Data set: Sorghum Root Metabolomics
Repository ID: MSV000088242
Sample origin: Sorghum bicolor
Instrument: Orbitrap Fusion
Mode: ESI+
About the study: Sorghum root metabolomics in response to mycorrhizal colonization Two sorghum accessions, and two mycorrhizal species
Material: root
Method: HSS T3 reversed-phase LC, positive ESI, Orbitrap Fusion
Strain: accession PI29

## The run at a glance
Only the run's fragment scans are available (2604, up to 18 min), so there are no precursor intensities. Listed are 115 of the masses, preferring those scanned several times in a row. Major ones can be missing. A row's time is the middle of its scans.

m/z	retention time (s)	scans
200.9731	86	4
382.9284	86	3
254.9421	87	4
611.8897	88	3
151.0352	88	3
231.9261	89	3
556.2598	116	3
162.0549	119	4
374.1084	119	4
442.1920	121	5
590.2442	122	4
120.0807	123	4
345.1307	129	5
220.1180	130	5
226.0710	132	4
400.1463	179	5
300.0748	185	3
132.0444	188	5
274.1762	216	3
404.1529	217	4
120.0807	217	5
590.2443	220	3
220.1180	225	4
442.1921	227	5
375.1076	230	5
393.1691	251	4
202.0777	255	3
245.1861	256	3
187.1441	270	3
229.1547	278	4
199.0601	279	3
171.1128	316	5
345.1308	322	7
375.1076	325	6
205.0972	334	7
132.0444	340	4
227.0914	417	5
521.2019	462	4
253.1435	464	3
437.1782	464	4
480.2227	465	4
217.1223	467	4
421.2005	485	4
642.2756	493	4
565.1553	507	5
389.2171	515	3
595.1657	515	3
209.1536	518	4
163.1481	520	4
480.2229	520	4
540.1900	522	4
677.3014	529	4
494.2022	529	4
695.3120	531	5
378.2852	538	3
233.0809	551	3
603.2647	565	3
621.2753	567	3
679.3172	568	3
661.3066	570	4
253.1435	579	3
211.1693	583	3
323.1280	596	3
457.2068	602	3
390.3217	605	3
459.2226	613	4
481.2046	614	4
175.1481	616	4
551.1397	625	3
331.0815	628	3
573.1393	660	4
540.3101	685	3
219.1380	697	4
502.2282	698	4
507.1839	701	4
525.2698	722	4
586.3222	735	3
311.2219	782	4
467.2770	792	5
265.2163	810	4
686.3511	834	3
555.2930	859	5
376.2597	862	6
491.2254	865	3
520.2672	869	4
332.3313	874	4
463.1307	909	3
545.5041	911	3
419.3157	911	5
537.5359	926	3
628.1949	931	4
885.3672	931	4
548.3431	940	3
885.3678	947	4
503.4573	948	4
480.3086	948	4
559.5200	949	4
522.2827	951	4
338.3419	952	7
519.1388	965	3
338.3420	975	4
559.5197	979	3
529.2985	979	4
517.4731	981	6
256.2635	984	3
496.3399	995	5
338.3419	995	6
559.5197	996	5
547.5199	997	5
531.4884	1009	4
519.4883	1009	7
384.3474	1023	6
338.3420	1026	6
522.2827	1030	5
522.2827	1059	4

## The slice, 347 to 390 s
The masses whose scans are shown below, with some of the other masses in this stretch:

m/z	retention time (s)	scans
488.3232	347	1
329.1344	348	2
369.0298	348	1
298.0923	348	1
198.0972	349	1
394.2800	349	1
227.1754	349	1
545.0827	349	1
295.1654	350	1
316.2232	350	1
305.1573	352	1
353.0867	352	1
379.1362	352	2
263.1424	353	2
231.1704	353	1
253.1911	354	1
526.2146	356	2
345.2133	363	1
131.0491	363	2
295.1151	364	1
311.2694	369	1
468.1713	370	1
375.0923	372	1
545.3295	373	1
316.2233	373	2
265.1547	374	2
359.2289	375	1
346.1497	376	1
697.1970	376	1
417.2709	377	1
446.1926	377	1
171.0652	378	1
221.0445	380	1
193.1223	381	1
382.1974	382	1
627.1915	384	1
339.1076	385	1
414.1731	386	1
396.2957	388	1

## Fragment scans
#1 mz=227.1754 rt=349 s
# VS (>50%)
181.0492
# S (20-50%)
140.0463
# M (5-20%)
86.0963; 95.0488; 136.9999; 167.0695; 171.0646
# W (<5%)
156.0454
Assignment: Fragments with one fitting formula: 95.0488 C6H7O+, 86.0963 C5H12N+.

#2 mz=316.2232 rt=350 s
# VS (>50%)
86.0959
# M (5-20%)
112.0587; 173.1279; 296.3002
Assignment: Likely formula C15H29N3O4 ([M+H]+, ion C15H30N3O4+). Estimated probability 0.74.
Fragment ions:
m/z 86.0959 C5H12N+
m/z 173.1279 C8H17N2O2+
Structure candidates for C15H29N3O4 [M+H]+, most likely first:
Leu-Ala-Leu, CC(C)CC(N)C(=O)NC(C)C(=O)NC(CC(C)C)C(=O)O, p=25%
Leu-Ala-Ile, CCC(C)C(NC(=O)C(C)NC(=O)C(N)CC(C)C)C(=O)O, p=8%
Ile-Ala-Ile, CCC(C)C(N)C(=O)NC(C)C(=O)NC(C(=O)O)C(C)CC, p=7%
Ile-Ile-Ala, CCC(C)C(N)C(=O)NC(C(=O)NC(C)C(=O)O)C(C)CC, p=5%
Ile-Leu-Ala, CCC(C)C(N)C(=O)NC(CC(C)C)C(=O)NC(C)C(=O)O, p=4%
something else, p=51%

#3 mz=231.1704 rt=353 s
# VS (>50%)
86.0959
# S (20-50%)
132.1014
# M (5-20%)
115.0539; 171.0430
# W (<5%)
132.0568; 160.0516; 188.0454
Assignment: Likely formula C11H22N2O3 ([M+H]+, ion C11H23N2O3+). Estimated probability 0.87.
Fragment ions:
m/z 86.0959 C5H12N+
m/z 115.0539 C9H7+
m/z 132.1014 C6H14NO2+ loss of C5H9NO
Structure candidates for C11H22N2O3 [M+H]+, most likely first:
Leucylvaline, CC(C)CC(N)C(=O)NC(C(=O)O)C(C)C, p=20%
something else, p=80%

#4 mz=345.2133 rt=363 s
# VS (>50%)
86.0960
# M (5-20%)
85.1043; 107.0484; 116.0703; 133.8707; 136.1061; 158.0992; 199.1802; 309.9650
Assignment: Tentative composition C15H29N4O5+. The call may need more than this one scan. Estimated probability 0.52.
Fragment ions:
m/z 86.0960 C5H12N+
m/z 107.0484 C7H7O+
m/z 116.0703 C5H10NO2+
m/z 199.1802 C11H23N2O+

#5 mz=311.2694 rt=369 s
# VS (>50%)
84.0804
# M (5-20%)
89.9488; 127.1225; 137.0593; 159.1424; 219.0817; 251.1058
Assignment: Ion formula C18H35N2O2+; adduct and structure open. Estimated probability 0.97.
Fragment ions:
m/z 84.0804 C5H10N+
m/z 127.1225 C7H15N2+
m/z 137.0593 C8H9O2+

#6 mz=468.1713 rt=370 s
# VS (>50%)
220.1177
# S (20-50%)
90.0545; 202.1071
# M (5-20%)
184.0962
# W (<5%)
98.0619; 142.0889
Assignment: Precursor ion composition C18H30NO13+; no structure assigned.
Fragment ions:
m/z 184.0962 C9H14NO3+
m/z 202.1071 C9H16NO4+
m/z 220.1177 C9H18NO5+

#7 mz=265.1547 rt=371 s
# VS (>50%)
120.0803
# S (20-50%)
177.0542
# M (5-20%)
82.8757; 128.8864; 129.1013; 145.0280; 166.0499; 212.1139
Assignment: Likely Phenylalanylvaline, CC(C)C(NC(=O)C(N)Cc1ccccc1)C(=O)O or a close isomer (C14H20N2O3, [M+H]+). Estimated probability 0.81.
Fragment ions:
m/z 120.0803 C8H10N+
m/z 129.1013 C6H13N2O+
m/z 145.0280 C9H5O2+
m/z 166.0499 C8H8NO3+ loss of C6H13N
m/z 177.0542 C10H9O3+ loss of C4H12N2
Structure candidates for C14H20N2O3 [M+H]+, most likely first:
Phenylalanylvaline, CC(C)C(NC(=O)C(N)Cc1ccccc1)C(=O)O, p=50%
something else, p=50%

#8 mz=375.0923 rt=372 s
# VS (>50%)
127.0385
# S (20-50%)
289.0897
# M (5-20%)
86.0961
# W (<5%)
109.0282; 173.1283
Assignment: Tentative composition C15H19O11+. Estimated probability 0.52.
Fragment ions:
m/z 109.0282 C6H5O2+
m/z 127.0385 C6H7O3+

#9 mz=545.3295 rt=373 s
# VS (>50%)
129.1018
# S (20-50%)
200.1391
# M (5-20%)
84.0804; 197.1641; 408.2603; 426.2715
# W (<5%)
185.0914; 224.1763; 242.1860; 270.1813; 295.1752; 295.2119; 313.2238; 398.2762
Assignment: Likely formula C24H44N6O8 ([M+H]+, ion C24H45N6O8+). Estimated probability 0.95. Class: Carboxylic acids and derivatives.
Fragment ions:
m/z 84.0804 C5H10N+
m/z 129.1018 C6H13N2O+
m/z 185.0914 C8H13N2O3+
m/z 197.1641 C11H21N2O+
m/z 200.1391 C9H18N3O2+
m/z 242.1860 C12H24N3O2+

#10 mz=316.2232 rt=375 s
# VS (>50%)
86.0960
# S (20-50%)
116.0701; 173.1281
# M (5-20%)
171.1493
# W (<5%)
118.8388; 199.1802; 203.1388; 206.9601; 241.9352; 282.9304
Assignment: Likely formula C15H29N3O4 ([M+H]+, ion C15H30N3O4+). Estimated probability 0.96.
Fragment ions:
m/z 86.0960 C5H12N+
m/z 116.0701 C5H10NO2+
m/z 171.1493 C9H19N2O+
m/z 173.1281 C8H17N2O2+
m/z 199.1802 C11H23N2O+
m/z 203.1388 C9H19N2O3+

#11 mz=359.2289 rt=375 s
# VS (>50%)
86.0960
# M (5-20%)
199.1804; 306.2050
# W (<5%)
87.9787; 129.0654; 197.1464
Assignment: Fragments with one fitting formula: 86.0960 C5H12N+. Possible markers: 86.0960 (leucine or isoleucine immonium). Candidate ion formulas, none certain: C16H31N4O5+ 0.49.

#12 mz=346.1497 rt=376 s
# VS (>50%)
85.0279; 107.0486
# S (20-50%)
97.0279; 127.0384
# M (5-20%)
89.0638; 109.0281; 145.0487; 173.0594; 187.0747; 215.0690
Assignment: Tentatively O=C(O)CCc1ccc(OC2OC(CO)C(O)C(O)C2O)cc1 or a related isomer (C15H20O8, [M+NH4]+). Estimated probability 0.57. Class: Organooxygen compounds.
Fragment ions:
m/z 85.0279 C4H5O2+
m/z 97.0279 C5H5O2+
m/z 107.0486 C7H7O+
m/z 109.0281 C6H5O2+
m/z 127.0384 C6H7O3+
m/z 145.0487 C6H9O4+
m/z 173.0594 C11H9O2+
m/z 187.0747 C12H11O2+
m/z 215.0690 C13H11O3+

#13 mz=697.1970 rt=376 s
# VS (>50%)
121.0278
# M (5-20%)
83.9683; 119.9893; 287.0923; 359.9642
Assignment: Tentative composition C31H37O18+. Estimated probability 0.83.
Fragment ions:
m/z 121.0278 C7H5O2+

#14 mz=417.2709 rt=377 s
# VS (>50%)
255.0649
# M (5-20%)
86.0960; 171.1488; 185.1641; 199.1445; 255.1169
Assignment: Fragments with one fitting formula: 171.1488 C9H19N2O+, 86.0960 C5H12N+. Possible markers: 86.0960 (leucine or isoleucine immonium).

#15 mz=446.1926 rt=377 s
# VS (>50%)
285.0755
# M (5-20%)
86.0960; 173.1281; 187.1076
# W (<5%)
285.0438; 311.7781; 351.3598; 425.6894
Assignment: Candidate ion formulas, none certain: C22H28N3O7+ 0.61. Top candidate: [M+H]+ of C22H27N3O7. Under C22H28N3O7+: assigned product ions: 285.0755 C16H13O5+, 187.1076 C8H15N2O3+, 173.1281 C8H17N2O2+, 86.0960 C5H12N+.

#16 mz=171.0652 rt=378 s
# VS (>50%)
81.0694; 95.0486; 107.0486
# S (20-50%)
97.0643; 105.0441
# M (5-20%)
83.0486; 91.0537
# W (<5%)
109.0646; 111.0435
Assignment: Likely formula C8H10O4 ([M+H]+, ion C8H11O4+). Estimated probability 0.93.
Fragment ions:
m/z 81.0694 C6H9+ loss of C2H2O4
m/z 83.0486 C5H7O+ loss of C3H4O3
m/z 91.0537 C7H7+ loss of CH4O4
m/z 95.0486 C6H7O+ loss of C2H4O3
m/z 97.0643 C6H9O+ loss of C2H2O3
m/z 107.0486 C7H7O+ loss of CH2O2 + H2O
m/z 111.0435 C6H7O2+ loss of C2H4O2
Structure candidates for C8H10O4 [M+H]+, most likely first:
1,6-dihydroxy-5-methylcyclohexa-2,4-dienecarboxylic acid, CC1=CC=CC(O)(C(=O)O)C1O, p=7%
5,6-dihydroxy-3a,4,5,6-tetrahydro-3H-2-benzofuran-1-one, O=C1OCC2CC(O)C(O)C=C12, p=4%
5-hydroxy-4,10-dioxatricyclo[5.2.1.02,6]decan-3-one, O=C1OC(O)C2C3CCC(O3)C12, p=3%
something else, p=86%

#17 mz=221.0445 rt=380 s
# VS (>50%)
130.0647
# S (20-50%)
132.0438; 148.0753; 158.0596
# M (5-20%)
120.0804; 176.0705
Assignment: Unassigned.

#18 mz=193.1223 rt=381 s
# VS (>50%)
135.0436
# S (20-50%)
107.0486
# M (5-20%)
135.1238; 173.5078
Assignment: Likely formula C12H16O2 ([M+H]+, ion C12H17O2+). Estimated probability 0.90.
Fragment ions:
m/z 107.0486 C7H7O+ loss of C5H10O
m/z 135.0436 C8H7O2+ loss of C4H10
Structure candidates for C12H16O2 [M+H]+, most likely first:
Benzyl isovalerate, CC(C)CC(=O)OCc1ccccc1, p=34%
something else, p=66%

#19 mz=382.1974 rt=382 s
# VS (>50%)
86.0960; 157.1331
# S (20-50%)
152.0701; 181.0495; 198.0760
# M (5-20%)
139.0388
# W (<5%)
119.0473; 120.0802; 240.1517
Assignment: Likely formula C18H27N3O6 ([M+H]+, ion C18H28N3O6+). Estimated probability 1.00.
Fragment ions:
m/z 86.0960 C5H12N+
m/z 139.0388 C7H7O3+
m/z 152.0701 C8H10NO2+
m/z 157.1331 C8H17N2O+
m/z 181.0495 C9H9O4+
m/z 198.0760 C9H12NO4+

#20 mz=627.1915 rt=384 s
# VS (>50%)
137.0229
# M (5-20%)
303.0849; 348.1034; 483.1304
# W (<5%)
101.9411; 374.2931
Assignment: Tentative composition C28H35O16+. Estimated probability 0.68.
Fragment ions:
m/z 137.0229 C7H5O3+
m/z 303.0849 C16H15O6+

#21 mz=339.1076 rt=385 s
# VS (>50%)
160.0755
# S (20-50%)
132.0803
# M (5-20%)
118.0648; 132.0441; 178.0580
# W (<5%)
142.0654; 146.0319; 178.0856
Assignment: Ion formula C16H19O8+; adduct and structure open. This scan alone may not settle the call. Much of the strong signal is not assigned to this ion.

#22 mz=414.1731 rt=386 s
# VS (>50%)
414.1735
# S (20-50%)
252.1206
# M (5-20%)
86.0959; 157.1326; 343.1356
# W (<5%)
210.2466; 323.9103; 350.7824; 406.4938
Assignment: Likely formula C17H29NO9 ([M+Na]+, ion C17H29NNaO9+). This scan alone may not settle the call. Estimated probability 0.74.
Fragment ions:
m/z 86.0959 C5H12N+
m/z 252.1206 C11H19NNaO4+
m/z 343.1356 C14H24NaO8+ loss of C3H5NO
m/z 414.1735 C17H29NNaO9+ precursor

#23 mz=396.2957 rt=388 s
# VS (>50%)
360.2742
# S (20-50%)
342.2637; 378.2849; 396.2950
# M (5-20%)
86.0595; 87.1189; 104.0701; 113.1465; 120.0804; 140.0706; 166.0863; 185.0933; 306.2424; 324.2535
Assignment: Mass differences fit 2 H2O to 360.2742, 3 H2O to 342.2637. Fragments with one fitting formula: 140.0706 C7H10NO2+, 120.0804 C8H10N+, 104.0701 C4H10NO2+, 86.0595 C4H8NO+.

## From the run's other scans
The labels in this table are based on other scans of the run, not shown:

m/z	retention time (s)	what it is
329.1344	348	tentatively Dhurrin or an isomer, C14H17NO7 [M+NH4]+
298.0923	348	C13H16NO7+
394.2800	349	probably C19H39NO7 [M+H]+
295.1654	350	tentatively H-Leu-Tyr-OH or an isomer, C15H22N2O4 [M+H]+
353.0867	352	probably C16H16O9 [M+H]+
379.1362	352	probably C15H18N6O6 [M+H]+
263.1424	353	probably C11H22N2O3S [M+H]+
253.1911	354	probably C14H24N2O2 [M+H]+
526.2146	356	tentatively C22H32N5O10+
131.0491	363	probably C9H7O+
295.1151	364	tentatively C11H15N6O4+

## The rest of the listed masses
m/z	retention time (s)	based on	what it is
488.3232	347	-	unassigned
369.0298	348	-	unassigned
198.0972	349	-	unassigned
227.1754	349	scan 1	unassigned
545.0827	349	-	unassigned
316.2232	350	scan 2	probably C15H29N3O4 [M+H]+
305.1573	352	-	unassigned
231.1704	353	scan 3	probably C11H22N2O3 [M+H]+
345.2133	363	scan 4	tentatively C15H29N4O5+
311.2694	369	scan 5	C18H35N2O2+
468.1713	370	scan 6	C18H30NO13+
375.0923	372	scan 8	tentatively C15H19O11+
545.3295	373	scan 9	probably C24H44N6O8 [M+H]+
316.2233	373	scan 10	probably C15H29N3O4 [M+H]+
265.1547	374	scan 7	likely Phenylalanylvaline or an isomer, C14H20N2O3 [M+H]+
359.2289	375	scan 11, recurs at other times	unassigned (perhaps background, or a peak's tail)
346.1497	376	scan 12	tentatively O=C(O)CCc1ccc(OC2OC(CO)C(O)C(O)C2O)cc1 or an isomer, C15H20O8 [M+NH4]+
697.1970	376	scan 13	tentatively C31H37O18+
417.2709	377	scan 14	unassigned
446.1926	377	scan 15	unassigned
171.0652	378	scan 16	probably C8H10O4 [M+H]+
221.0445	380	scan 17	unassigned
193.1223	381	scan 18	probably C12H16O2 [M+H]+
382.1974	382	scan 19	probably C18H27N3O6 [M+H]+
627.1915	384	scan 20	tentatively C28H35O16+
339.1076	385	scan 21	probably C16H19O8+ (the spectrum may be mixed)
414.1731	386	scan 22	probably C17H29NO9 [M+Na]+
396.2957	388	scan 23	unassigned